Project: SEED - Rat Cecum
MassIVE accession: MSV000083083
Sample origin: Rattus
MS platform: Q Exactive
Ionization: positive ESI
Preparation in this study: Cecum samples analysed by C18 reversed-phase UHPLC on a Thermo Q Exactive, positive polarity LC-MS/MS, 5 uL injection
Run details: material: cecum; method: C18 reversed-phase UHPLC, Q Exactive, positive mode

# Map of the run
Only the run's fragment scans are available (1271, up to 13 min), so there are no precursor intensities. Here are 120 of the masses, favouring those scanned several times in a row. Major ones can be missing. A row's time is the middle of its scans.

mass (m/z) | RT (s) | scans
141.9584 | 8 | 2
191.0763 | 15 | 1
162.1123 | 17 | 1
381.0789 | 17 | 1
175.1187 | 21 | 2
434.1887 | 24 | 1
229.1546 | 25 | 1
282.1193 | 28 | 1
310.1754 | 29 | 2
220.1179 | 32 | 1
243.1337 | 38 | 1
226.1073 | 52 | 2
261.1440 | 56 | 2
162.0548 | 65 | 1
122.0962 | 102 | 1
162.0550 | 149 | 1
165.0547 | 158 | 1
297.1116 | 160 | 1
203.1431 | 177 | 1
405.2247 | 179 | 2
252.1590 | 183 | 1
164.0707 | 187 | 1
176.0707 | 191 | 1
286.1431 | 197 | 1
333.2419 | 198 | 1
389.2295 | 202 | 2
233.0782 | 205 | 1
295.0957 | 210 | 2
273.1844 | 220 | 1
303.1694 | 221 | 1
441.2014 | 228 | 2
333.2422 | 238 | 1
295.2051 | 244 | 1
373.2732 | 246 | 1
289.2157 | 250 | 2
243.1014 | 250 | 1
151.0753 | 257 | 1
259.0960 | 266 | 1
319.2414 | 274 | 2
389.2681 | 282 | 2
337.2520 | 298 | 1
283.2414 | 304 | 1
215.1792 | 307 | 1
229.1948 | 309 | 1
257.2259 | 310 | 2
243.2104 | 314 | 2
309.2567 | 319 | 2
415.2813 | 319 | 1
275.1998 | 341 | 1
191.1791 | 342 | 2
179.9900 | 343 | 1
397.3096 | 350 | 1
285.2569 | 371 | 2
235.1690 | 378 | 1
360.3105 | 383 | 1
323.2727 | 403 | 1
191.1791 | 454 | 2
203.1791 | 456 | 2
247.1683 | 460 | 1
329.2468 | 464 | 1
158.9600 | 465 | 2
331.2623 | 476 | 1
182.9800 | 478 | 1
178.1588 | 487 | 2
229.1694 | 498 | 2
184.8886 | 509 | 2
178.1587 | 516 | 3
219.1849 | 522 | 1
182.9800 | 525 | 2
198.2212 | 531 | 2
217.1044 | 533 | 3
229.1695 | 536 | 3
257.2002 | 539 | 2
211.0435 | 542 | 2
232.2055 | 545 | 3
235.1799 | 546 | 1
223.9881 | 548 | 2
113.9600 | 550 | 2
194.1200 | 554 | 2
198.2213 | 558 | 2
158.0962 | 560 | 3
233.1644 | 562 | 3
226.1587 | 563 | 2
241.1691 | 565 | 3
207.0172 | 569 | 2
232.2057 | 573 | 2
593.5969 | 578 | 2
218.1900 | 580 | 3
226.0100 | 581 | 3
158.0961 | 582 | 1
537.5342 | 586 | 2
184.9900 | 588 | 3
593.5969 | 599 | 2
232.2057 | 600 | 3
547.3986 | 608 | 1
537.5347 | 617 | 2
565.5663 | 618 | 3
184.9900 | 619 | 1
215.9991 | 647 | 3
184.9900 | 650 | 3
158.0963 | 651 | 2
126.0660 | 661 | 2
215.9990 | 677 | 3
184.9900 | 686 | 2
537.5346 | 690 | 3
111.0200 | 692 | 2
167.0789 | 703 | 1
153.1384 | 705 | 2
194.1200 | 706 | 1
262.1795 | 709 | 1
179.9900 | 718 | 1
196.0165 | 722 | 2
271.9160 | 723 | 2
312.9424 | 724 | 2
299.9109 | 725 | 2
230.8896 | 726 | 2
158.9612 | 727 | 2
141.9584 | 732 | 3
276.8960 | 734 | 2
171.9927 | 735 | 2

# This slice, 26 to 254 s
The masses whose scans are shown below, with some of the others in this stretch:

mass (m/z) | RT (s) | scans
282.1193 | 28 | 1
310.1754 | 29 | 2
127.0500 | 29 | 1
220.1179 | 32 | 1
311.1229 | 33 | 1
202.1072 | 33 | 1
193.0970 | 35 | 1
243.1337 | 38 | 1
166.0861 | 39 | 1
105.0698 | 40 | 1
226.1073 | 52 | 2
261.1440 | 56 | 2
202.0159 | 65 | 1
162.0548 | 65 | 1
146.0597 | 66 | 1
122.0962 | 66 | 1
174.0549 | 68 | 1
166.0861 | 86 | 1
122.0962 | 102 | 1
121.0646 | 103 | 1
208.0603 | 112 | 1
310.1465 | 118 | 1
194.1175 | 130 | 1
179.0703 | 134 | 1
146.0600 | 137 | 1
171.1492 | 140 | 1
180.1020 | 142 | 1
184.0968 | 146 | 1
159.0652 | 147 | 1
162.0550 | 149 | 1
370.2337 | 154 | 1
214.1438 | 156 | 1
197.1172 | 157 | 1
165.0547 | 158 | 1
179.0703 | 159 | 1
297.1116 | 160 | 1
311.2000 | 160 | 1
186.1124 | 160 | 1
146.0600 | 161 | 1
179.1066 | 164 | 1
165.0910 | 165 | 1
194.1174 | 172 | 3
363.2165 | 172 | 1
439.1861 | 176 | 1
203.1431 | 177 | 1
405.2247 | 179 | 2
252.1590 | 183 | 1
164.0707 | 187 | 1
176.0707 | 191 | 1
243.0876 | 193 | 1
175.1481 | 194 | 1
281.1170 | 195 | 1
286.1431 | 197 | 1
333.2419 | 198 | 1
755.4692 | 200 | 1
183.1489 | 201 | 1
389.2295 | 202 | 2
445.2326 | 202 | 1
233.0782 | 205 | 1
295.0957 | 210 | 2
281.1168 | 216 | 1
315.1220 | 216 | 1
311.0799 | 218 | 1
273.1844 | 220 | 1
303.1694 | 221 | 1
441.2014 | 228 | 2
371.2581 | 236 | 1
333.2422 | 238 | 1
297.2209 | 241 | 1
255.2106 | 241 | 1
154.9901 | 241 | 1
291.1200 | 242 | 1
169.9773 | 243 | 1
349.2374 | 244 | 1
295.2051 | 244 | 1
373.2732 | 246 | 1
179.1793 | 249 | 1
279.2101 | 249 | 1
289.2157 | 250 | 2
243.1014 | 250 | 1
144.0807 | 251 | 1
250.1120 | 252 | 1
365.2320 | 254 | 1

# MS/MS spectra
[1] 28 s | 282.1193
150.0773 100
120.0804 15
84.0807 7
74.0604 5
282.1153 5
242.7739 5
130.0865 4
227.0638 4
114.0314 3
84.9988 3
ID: The ion is C11H16N5O4+.
Peak assignments: 150.0773 = C6H8N5+; 130.0865 = C6H12NO2+; 120.0804 = C8H10N+; 84.0807 = C5H10N+; 74.0604 = C3H8NO+

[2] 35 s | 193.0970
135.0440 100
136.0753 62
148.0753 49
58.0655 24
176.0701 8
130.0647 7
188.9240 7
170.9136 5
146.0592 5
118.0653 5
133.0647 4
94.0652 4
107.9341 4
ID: The ion is C10H13N2O2+.
Candidates for C10H12N2O2 [M+H]+, with the chance of each: 44% N-[2-(3-aminopropanoyl)phenyl]formamide, NCCC(=O)c1ccccc1NC=O; 22% N-(2-acetylphenyl)-2-aminoacetamide, CC(=O)c1ccccc1NC(=O)CN; 34% other
Peak assignments: 176.0701 = C10H10NO2+; 148.0753 = C9H10NO+; 146.0592 = C9H8NO+; 136.0753 = C8H10NO+; 135.0440 = C8H7O2+; 133.0647 = C9H9O+; 130.0647 = C9H8N+; 118.0653 = C8H8N+; 94.0652 = C6H8N+; 58.0655 = C3H8N+

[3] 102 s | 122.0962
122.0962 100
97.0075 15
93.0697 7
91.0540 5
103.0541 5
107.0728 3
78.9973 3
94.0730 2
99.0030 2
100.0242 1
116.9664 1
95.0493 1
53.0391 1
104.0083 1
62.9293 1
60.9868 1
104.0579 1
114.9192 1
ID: Ion C8H12N+, likely [M+H]+ of C8H11N; structure open.

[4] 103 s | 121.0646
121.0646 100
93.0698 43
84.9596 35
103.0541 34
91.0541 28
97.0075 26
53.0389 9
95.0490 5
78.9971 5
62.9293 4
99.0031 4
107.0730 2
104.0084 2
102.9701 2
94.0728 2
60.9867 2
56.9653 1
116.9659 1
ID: The ion is C8H9O+. This scan alone may not settle the call.
Peak assignments: 121.0646 = C8H9O+ (precursor); 103.0541 = C8H7+; 95.0490 = C6H7O+; 93.0698 = C7H9+; 91.0541 = C7H7+; 53.0389 = C4H5+

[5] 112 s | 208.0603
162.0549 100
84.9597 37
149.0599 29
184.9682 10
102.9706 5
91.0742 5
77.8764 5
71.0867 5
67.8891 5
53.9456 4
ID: Reads as calcium adduct ion (CaC4H14N3O4+).

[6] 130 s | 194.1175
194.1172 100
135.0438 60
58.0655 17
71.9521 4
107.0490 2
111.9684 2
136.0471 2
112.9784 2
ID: Tentatively (4-carboxyphenyl)methyl-trimethylazanium, C[N+](C)(C)Cc1ccc(C(=O)O)cc1 (C11H16NO2, [M]+).
Candidates for C11H16NO2 [M]+, with the chance of each: 58% (4-carboxyphenyl)methyl-trimethylazanium, C[N+](C)(C)Cc1ccc(C(=O)O)cc1; 6% (3-carboxyphenyl)methyl-trimethylazanium, C[N+](C)(C)Cc1cccc(C(=O)O)c1; 36% other
Peak assignments: 194.1172 = C11H16NO2+ (precursor); 135.0438 = C8H7O2+; 107.0490 = C7H7O+; 58.0655 = C3H8N+

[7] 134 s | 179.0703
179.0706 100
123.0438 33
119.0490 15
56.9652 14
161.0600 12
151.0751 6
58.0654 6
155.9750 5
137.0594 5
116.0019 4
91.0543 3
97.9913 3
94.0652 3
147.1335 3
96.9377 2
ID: Ion C10H11O3+, likely [M+H]+ of C10H10O3; structure open.
Candidates for C10H10O3 [M+H]+, with the chance of each: 9% 5,6-dihydroxy-2-methyl-2,3-dihydroinden-1-one, CC1Cc2cc(O)c(O)cc2C1=O; 5% Coniferyl aldehyde, COc1cc(C=CC=O)ccc1O; 86% other
Peak assignments: 179.0706 = C10H11O3+ (precursor); 161.0600 = C10H9O2+; 151.0751 = C9H11O2+; 137.0594 = C8H9O2+; 123.0438 = C7H7O2+; 119.0490 = C8H7O+; 91.0543 = C7H7+

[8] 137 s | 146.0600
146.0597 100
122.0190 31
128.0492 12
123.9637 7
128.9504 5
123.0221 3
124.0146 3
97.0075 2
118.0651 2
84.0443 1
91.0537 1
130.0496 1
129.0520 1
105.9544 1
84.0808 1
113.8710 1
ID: The ion is C9H8NO+.

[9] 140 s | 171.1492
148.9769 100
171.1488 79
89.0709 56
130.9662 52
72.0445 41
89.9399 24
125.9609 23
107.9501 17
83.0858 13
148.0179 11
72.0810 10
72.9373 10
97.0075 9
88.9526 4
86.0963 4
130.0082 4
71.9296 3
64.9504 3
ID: Best ion formula, uncertain: C9H19N2O+. Some main peaks are unassigned, so the spectrum may be mixed.

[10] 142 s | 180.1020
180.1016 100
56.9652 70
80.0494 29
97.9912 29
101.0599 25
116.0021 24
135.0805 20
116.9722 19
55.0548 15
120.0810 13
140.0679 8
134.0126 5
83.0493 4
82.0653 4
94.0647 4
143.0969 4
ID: Best ion formula, uncertain: C10H14NO2+.

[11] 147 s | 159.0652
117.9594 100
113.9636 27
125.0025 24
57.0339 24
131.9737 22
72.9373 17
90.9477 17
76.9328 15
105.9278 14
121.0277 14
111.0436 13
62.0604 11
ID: Best ion formula, uncertain: C7H11O4+. This scan alone may not settle the call.

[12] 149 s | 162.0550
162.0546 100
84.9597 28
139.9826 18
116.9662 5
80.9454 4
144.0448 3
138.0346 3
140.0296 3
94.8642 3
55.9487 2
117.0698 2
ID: Reads as magnesium adduct ion (MgC3H12N3OS+).

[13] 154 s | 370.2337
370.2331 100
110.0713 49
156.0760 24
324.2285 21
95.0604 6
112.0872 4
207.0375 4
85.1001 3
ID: Best ion formula, uncertain: C18H32N3O5+. Class: Carboxylic acids and derivatives.
Peak assignments: 370.2331 = C18H32N3O5+ (precursor); 324.2285 = C17H30N3O3+; 156.0760 = C6H10N3O2+; 112.0872 = C5H10N3+; 110.0713 = C5H8N3+; 95.0604 = C5H7N2+; 85.1001 = C6H13+

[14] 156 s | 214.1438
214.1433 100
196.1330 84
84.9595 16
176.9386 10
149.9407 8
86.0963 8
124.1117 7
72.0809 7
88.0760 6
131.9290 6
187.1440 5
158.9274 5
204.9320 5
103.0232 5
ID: The ion is C11H20NO3+. This scan alone may not settle the call.
Peak assignments: 214.1433 = C11H20NO3+ (precursor); 196.1330 = C11H18NO2+; 124.1117 = C8H14N+; 88.0760 = C4H10NO+; 86.0963 = C5H12N+; 72.0809 = C4H10N+

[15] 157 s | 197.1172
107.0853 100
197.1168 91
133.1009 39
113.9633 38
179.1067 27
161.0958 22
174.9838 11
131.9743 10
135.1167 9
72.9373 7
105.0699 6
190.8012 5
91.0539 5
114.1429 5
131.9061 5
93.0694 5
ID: [M+H]+ of C11H16O3, probably Loliolide, CC1(C)CC(O)CC2(C)OC(=O)C=C12. Class: Benzofurans.
Candidates for C11H16O3 [M+H]+, with the chance of each: 89% Loliolide, CC1(C)CC(O)CC2(C)OC(=O)C=C12; 11% other
Peak assignments: 197.1168 = C11H17O3+ (precursor); 179.1067 = C11H15O2+; 161.0958 = C11H13O+; 135.1167 = C10H15+; 133.1009 = C10H13+; 107.0853 = C8H11+; 105.0699 = C8H9+; 93.0694 = C7H9+; 91.0539 = C7H7+

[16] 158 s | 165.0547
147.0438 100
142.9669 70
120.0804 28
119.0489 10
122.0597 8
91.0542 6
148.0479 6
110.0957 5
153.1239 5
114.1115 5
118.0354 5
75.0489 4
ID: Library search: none. No formula scored well. Losses from the precursor: H2O to 147.0438. Fragments with one fitting formula: 91.0542 C7H7+.

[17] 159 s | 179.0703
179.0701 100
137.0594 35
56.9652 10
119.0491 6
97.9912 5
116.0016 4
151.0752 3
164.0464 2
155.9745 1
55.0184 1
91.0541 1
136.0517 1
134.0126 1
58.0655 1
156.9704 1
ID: Ion C10H11O3+, likely [M+H]+ of C10H10O3; structure open.
Peak assignments: 179.0701 = C10H11O3+ (precursor); 151.0752 = C9H11O2+; 137.0594 = C8H9O2+; 119.0491 = C8H7O+

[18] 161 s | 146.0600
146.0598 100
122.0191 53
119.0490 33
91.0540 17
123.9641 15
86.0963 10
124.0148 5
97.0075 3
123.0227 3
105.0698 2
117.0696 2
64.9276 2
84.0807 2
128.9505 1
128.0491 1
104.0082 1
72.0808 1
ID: The ion is C9H8NO+.

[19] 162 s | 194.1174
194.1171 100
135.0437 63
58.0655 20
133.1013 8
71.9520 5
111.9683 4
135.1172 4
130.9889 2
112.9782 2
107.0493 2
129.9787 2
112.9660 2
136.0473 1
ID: Tentatively (4-carboxyphenyl)methyl-trimethylazanium, C[N+](C)(C)Cc1ccc(C(=O)O)cc1 (C11H16NO2, [M]+).
Candidates for C11H16NO2 [M]+, with the chance of each: 56% (4-carboxyphenyl)methyl-trimethylazanium, C[N+](C)(C)Cc1ccc(C(=O)O)cc1; 6% (3-carboxyphenyl)methyl-trimethylazanium, C[N+](C)(C)Cc1cccc(C(=O)O)c1; 38% other
Peak assignments: 194.1171 = C11H16NO2+ (precursor); 135.1172 = C10H15+; 135.0437 = C8H7O2+; 133.1013 = C10H13+; 58.0655 = C3H8N+

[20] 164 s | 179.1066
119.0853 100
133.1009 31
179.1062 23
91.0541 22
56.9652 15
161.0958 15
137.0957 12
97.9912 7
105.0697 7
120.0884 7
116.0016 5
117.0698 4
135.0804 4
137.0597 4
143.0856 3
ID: Ion C11H15O2+, likely [M+H]+ of C11H14O2; structure open.
Peak assignments: 179.1062 = C11H15O2+ (precursor); 161.0958 = C11H13O+; 137.0957 = C9H13O+; 133.1009 = C10H13+; 119.0853 = C9H11+; 117.0698 = C9H9+; 105.0697 = C8H9+; 91.0541 = C7H7+

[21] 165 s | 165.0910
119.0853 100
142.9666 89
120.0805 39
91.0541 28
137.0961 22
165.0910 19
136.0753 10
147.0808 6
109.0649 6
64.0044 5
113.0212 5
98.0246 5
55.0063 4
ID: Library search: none. No formula scored well. Losses from the precursor: CO to 137.0961, CH2O2 to 119.0853. Fragments with one fitting formula: 137.0961 C9H13O+, 136.0753 C8H10NO+, 120.0805 C8H10N+, 119.0853 C9H11+, 109.0649 C7H9O+, 91.0541 C7H7+. Possible markers: 120.0805 (phenylalanine immonium), 91.0541 (benzyl or tropylium).

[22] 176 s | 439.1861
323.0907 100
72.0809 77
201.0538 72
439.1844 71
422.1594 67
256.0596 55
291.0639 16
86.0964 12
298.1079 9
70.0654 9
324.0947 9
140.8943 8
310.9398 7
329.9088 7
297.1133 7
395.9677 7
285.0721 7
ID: Best ion formula, uncertain: C24H27N2O6+.
Peak assignments: 439.1844 = C24H27N2O6+ (precursor); 422.1594 = C24H24NO6+; 323.0907 = C19H15O5+; 298.1079 = C17H16NO4+; 291.0639 = C18H11O4+; 256.0596 = C14H10NO4+; 201.0538 = C12H9O3+; 86.0964 = C5H12N+; 72.0809 = C4H10N+; 70.0654 = C4H8N+

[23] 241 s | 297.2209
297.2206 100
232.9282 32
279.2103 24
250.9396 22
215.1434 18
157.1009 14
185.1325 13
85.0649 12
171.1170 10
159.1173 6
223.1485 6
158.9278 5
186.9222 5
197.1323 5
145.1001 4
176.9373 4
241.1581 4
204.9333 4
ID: The ion is C21H29O+. This scan alone may not settle the call.
Peak assignments: 297.2206 = C21H29O+ (precursor); 279.2103 = C21H27+; 241.1581 = C17H21O+; 223.1485 = C17H19+; 215.1434 = C15H19O+; 197.1323 = C15H17+; 185.1325 = C14H17+; 171.1170 = C13H15+; 159.1173 = C12H15+; 157.1009 = C12H13+; 145.1001 = C11H13+; 85.0649 = C5H9O+

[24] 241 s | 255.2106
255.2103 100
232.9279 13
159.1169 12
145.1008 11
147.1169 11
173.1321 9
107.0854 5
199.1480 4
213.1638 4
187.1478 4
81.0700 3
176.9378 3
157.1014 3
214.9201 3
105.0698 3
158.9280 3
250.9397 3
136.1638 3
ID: The ion is C19H27+.
Candidates, with the chance of each: 27% Androsterone, CC12CCC3C(CCC4CC(O)CCC43C)C1CCC2=O as [M+H-2H2O]+; 16% CC12C=CCC1C1C(O)CC3CC(O)CCC3(C)C1CC2 as [M+H-2H2O]+; 4% CC12CCCCC1=CC=C1C2=CCC2(C)CCCC12 as [M+H]+; 3% Cetadiol, CC12CCC3C(CC=C4CC(O)CCC43C)C1CC(O)C2 as [M+H-2H2O]+; 50% other
Peak assignments: 255.2103 = C19H27+ (precursor); 213.1638 = C16H21+; 199.1480 = C15H19+; 187.1478 = C14H19+; 173.1321 = C13H17+; 159.1169 = C12H15+; 157.1014 = C12H13+; 147.1169 = C11H15+; 145.1008 = C11H13+; 107.0854 = C8H11+; 105.0698 = C8H9+; 81.0700 = C6H9+

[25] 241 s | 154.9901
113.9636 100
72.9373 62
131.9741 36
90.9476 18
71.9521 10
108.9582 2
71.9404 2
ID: Reads as inorganic or metal-containing ion.

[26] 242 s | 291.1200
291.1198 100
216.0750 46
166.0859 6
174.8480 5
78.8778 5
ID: Best ion formula, uncertain: C14H20NaO5+. This scan alone may not settle the call.
Peak assignments: 291.1198 = C14H20NaO5+ (precursor); 216.0750 = C11H13NaO3+•

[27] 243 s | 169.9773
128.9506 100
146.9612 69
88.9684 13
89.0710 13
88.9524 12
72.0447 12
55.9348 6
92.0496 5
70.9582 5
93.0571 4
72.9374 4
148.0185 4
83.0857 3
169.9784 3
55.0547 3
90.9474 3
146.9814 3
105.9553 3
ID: Reads as inorganic or metal-containing ion.

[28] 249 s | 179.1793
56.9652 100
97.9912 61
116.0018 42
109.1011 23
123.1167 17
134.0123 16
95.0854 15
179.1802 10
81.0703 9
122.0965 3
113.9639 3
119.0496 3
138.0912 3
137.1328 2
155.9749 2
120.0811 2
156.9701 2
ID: The ion is C13H23+. Some main peaks are unassigned, so the spectrum may be mixed.

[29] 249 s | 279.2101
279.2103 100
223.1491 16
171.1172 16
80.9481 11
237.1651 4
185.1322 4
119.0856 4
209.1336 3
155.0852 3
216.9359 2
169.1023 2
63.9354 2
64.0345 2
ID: Best ion formula, uncertain: C21H27+. This scan alone may not settle the call.

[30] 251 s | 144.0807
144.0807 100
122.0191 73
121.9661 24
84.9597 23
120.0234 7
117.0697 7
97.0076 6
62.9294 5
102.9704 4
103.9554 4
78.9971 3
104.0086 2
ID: Reads as inorganic or metal-containing ion. This scan alone may not settle the call.

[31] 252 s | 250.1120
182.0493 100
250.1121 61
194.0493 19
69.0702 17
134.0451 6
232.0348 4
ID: Tentatively N-(3-methylbut-2-enyl)-2-methylsulfanyl-7H-purin-6-amine, CSc1nc(NCC=C(C)C)c2[nH]cnc2n1 (C11H15N5S, [M+H]+).
Candidates for C11H15N5S [M+H]+, with the chance of each: 62% N-(3-methylbut-2-enyl)-2-methylsulfanyl-7H-purin-6-amine, CSc1nc(NCC=C(C)C)c2[nH]cnc2n1; 38% other
Peak assignments: 250.1121 = C11H16N5S+ (precursor); 194.0493 = C7H8N5S+; 182.0493 = C6H8N5S+; 134.0451 = C5H4N5+; 69.0702 = C5H9+

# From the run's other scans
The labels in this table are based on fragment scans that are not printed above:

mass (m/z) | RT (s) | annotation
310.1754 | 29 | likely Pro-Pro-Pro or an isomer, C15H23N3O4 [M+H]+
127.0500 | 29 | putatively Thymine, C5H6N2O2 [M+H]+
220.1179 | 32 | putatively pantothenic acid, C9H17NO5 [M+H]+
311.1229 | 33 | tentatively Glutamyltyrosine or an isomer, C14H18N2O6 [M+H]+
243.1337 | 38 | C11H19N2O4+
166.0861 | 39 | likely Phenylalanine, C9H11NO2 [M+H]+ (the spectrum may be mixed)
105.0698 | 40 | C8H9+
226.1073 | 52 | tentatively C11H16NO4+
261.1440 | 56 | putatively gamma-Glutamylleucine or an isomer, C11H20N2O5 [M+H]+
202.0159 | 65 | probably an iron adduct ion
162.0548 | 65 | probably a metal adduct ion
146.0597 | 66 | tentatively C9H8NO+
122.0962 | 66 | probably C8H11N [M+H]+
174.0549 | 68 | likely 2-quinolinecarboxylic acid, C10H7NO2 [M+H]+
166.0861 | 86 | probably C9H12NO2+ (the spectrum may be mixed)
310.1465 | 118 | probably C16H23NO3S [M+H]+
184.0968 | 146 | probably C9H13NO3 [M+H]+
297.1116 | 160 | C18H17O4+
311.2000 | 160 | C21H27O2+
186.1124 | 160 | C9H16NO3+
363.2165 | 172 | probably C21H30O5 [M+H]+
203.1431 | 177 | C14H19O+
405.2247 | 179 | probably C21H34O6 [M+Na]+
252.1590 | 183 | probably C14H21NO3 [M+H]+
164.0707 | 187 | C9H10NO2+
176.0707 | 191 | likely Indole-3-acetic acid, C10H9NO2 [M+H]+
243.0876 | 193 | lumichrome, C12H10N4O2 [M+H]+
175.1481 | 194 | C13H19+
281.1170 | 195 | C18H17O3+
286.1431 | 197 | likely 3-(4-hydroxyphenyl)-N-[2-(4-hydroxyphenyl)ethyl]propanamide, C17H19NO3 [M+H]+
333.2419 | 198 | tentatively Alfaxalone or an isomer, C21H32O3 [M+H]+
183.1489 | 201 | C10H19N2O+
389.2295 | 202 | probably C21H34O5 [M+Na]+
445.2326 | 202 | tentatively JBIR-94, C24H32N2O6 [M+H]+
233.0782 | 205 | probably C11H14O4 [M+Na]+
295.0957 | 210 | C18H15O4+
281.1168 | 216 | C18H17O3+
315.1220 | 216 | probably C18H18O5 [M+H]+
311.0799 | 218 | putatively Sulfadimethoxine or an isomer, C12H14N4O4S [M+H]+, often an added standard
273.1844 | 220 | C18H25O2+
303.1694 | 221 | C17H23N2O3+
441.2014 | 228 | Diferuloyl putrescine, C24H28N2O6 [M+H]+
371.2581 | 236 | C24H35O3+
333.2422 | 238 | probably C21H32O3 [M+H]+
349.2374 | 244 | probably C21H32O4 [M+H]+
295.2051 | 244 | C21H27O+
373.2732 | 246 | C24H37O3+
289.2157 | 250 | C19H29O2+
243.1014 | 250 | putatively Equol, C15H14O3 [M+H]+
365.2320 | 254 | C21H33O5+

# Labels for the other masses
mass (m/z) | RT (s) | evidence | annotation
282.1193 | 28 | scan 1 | C11H16N5O4+
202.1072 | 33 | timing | probably [M+H-H2O]+ of the molecule that gives 220.1179 (putatively pantothenic acid)
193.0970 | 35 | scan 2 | C10H13N2O2+
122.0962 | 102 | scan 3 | probably C8H11N [M+H]+
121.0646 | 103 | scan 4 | probably C8H9O+
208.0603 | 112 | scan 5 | probably a calcium adduct ion
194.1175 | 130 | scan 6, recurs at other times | tentatively (4-carboxyphenyl)methyl-trimethylazanium, C11H16NO2 [M]+, usually a lab contaminant (perhaps background, or a peak's tail)
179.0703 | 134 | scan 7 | probably C10H10O3 [M+H]+
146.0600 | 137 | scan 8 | probably C9H8NO+
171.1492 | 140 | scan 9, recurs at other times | tentatively C9H19N2O+ (the spectrum may be mixed) (perhaps background, or a peak's tail)
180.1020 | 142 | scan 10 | tentatively C10H14NO2+
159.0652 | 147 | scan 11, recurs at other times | tentatively C7H11O4+ (perhaps background, or a peak's tail)
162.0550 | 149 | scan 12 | probably a magnesium adduct ion
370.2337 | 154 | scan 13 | tentatively C18H32N3O5+
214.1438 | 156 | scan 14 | probably C11H20NO3+
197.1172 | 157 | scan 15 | likely Loliolide, C11H16O3 [M+H]+
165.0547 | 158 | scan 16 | unknown
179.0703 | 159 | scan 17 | probably C10H10O3 [M+H]+
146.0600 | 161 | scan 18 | probably C9H8NO+
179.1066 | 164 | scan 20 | probably C11H14O2 [M+H]+
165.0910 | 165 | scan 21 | unknown
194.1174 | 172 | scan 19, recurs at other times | tentatively (4-carboxyphenyl)methyl-trimethylazanium, C11H16NO2 [M]+, usually a lab contaminant (perhaps background, or a peak's tail)
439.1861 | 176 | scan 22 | tentatively C24H27N2O6+
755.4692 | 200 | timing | probably [2M+Na]+ of the molecule that gives 389.2295 (C21H34O5)
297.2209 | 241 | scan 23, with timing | probably [M+H-2H2O]+ of the molecule that gives 333.2422 (C21H32O3)
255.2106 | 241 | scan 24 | C19H27+
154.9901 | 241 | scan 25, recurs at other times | probably an inorganic or metal-containing ion (perhaps background, or a peak's tail)
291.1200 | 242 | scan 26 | tentatively C14H20NaO5+
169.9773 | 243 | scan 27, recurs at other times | probably an inorganic or metal-containing ion (perhaps background, or a peak's tail)
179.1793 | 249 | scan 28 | probably C13H23+ (the spectrum may be mixed)
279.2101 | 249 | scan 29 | tentatively C21H27+
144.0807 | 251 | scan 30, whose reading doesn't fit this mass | unknown
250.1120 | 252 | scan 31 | tentatively N-(3-methylbut-2-enyl)-2-methylsulfanyl-7H-purin-6-amine, C11H15N5S [M+H]+

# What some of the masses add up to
- At 32 s, 2 masses probably come from one molecule, putatively pantothenic acid (C9H17NO5): 220.1179 [M+H]+ and 202.1072 [M+H-H2O]+.
- At 202 s, 2 masses probably come from one molecule, C21H34O5: 389.2295 [M+Na]+ and 755.4692 [2M+Na]+.
- At 238 s, 2 masses probably come from one molecule, C21H32O3: 333.2422 [M+H]+ and 297.2209 [M+H-2H2O]+.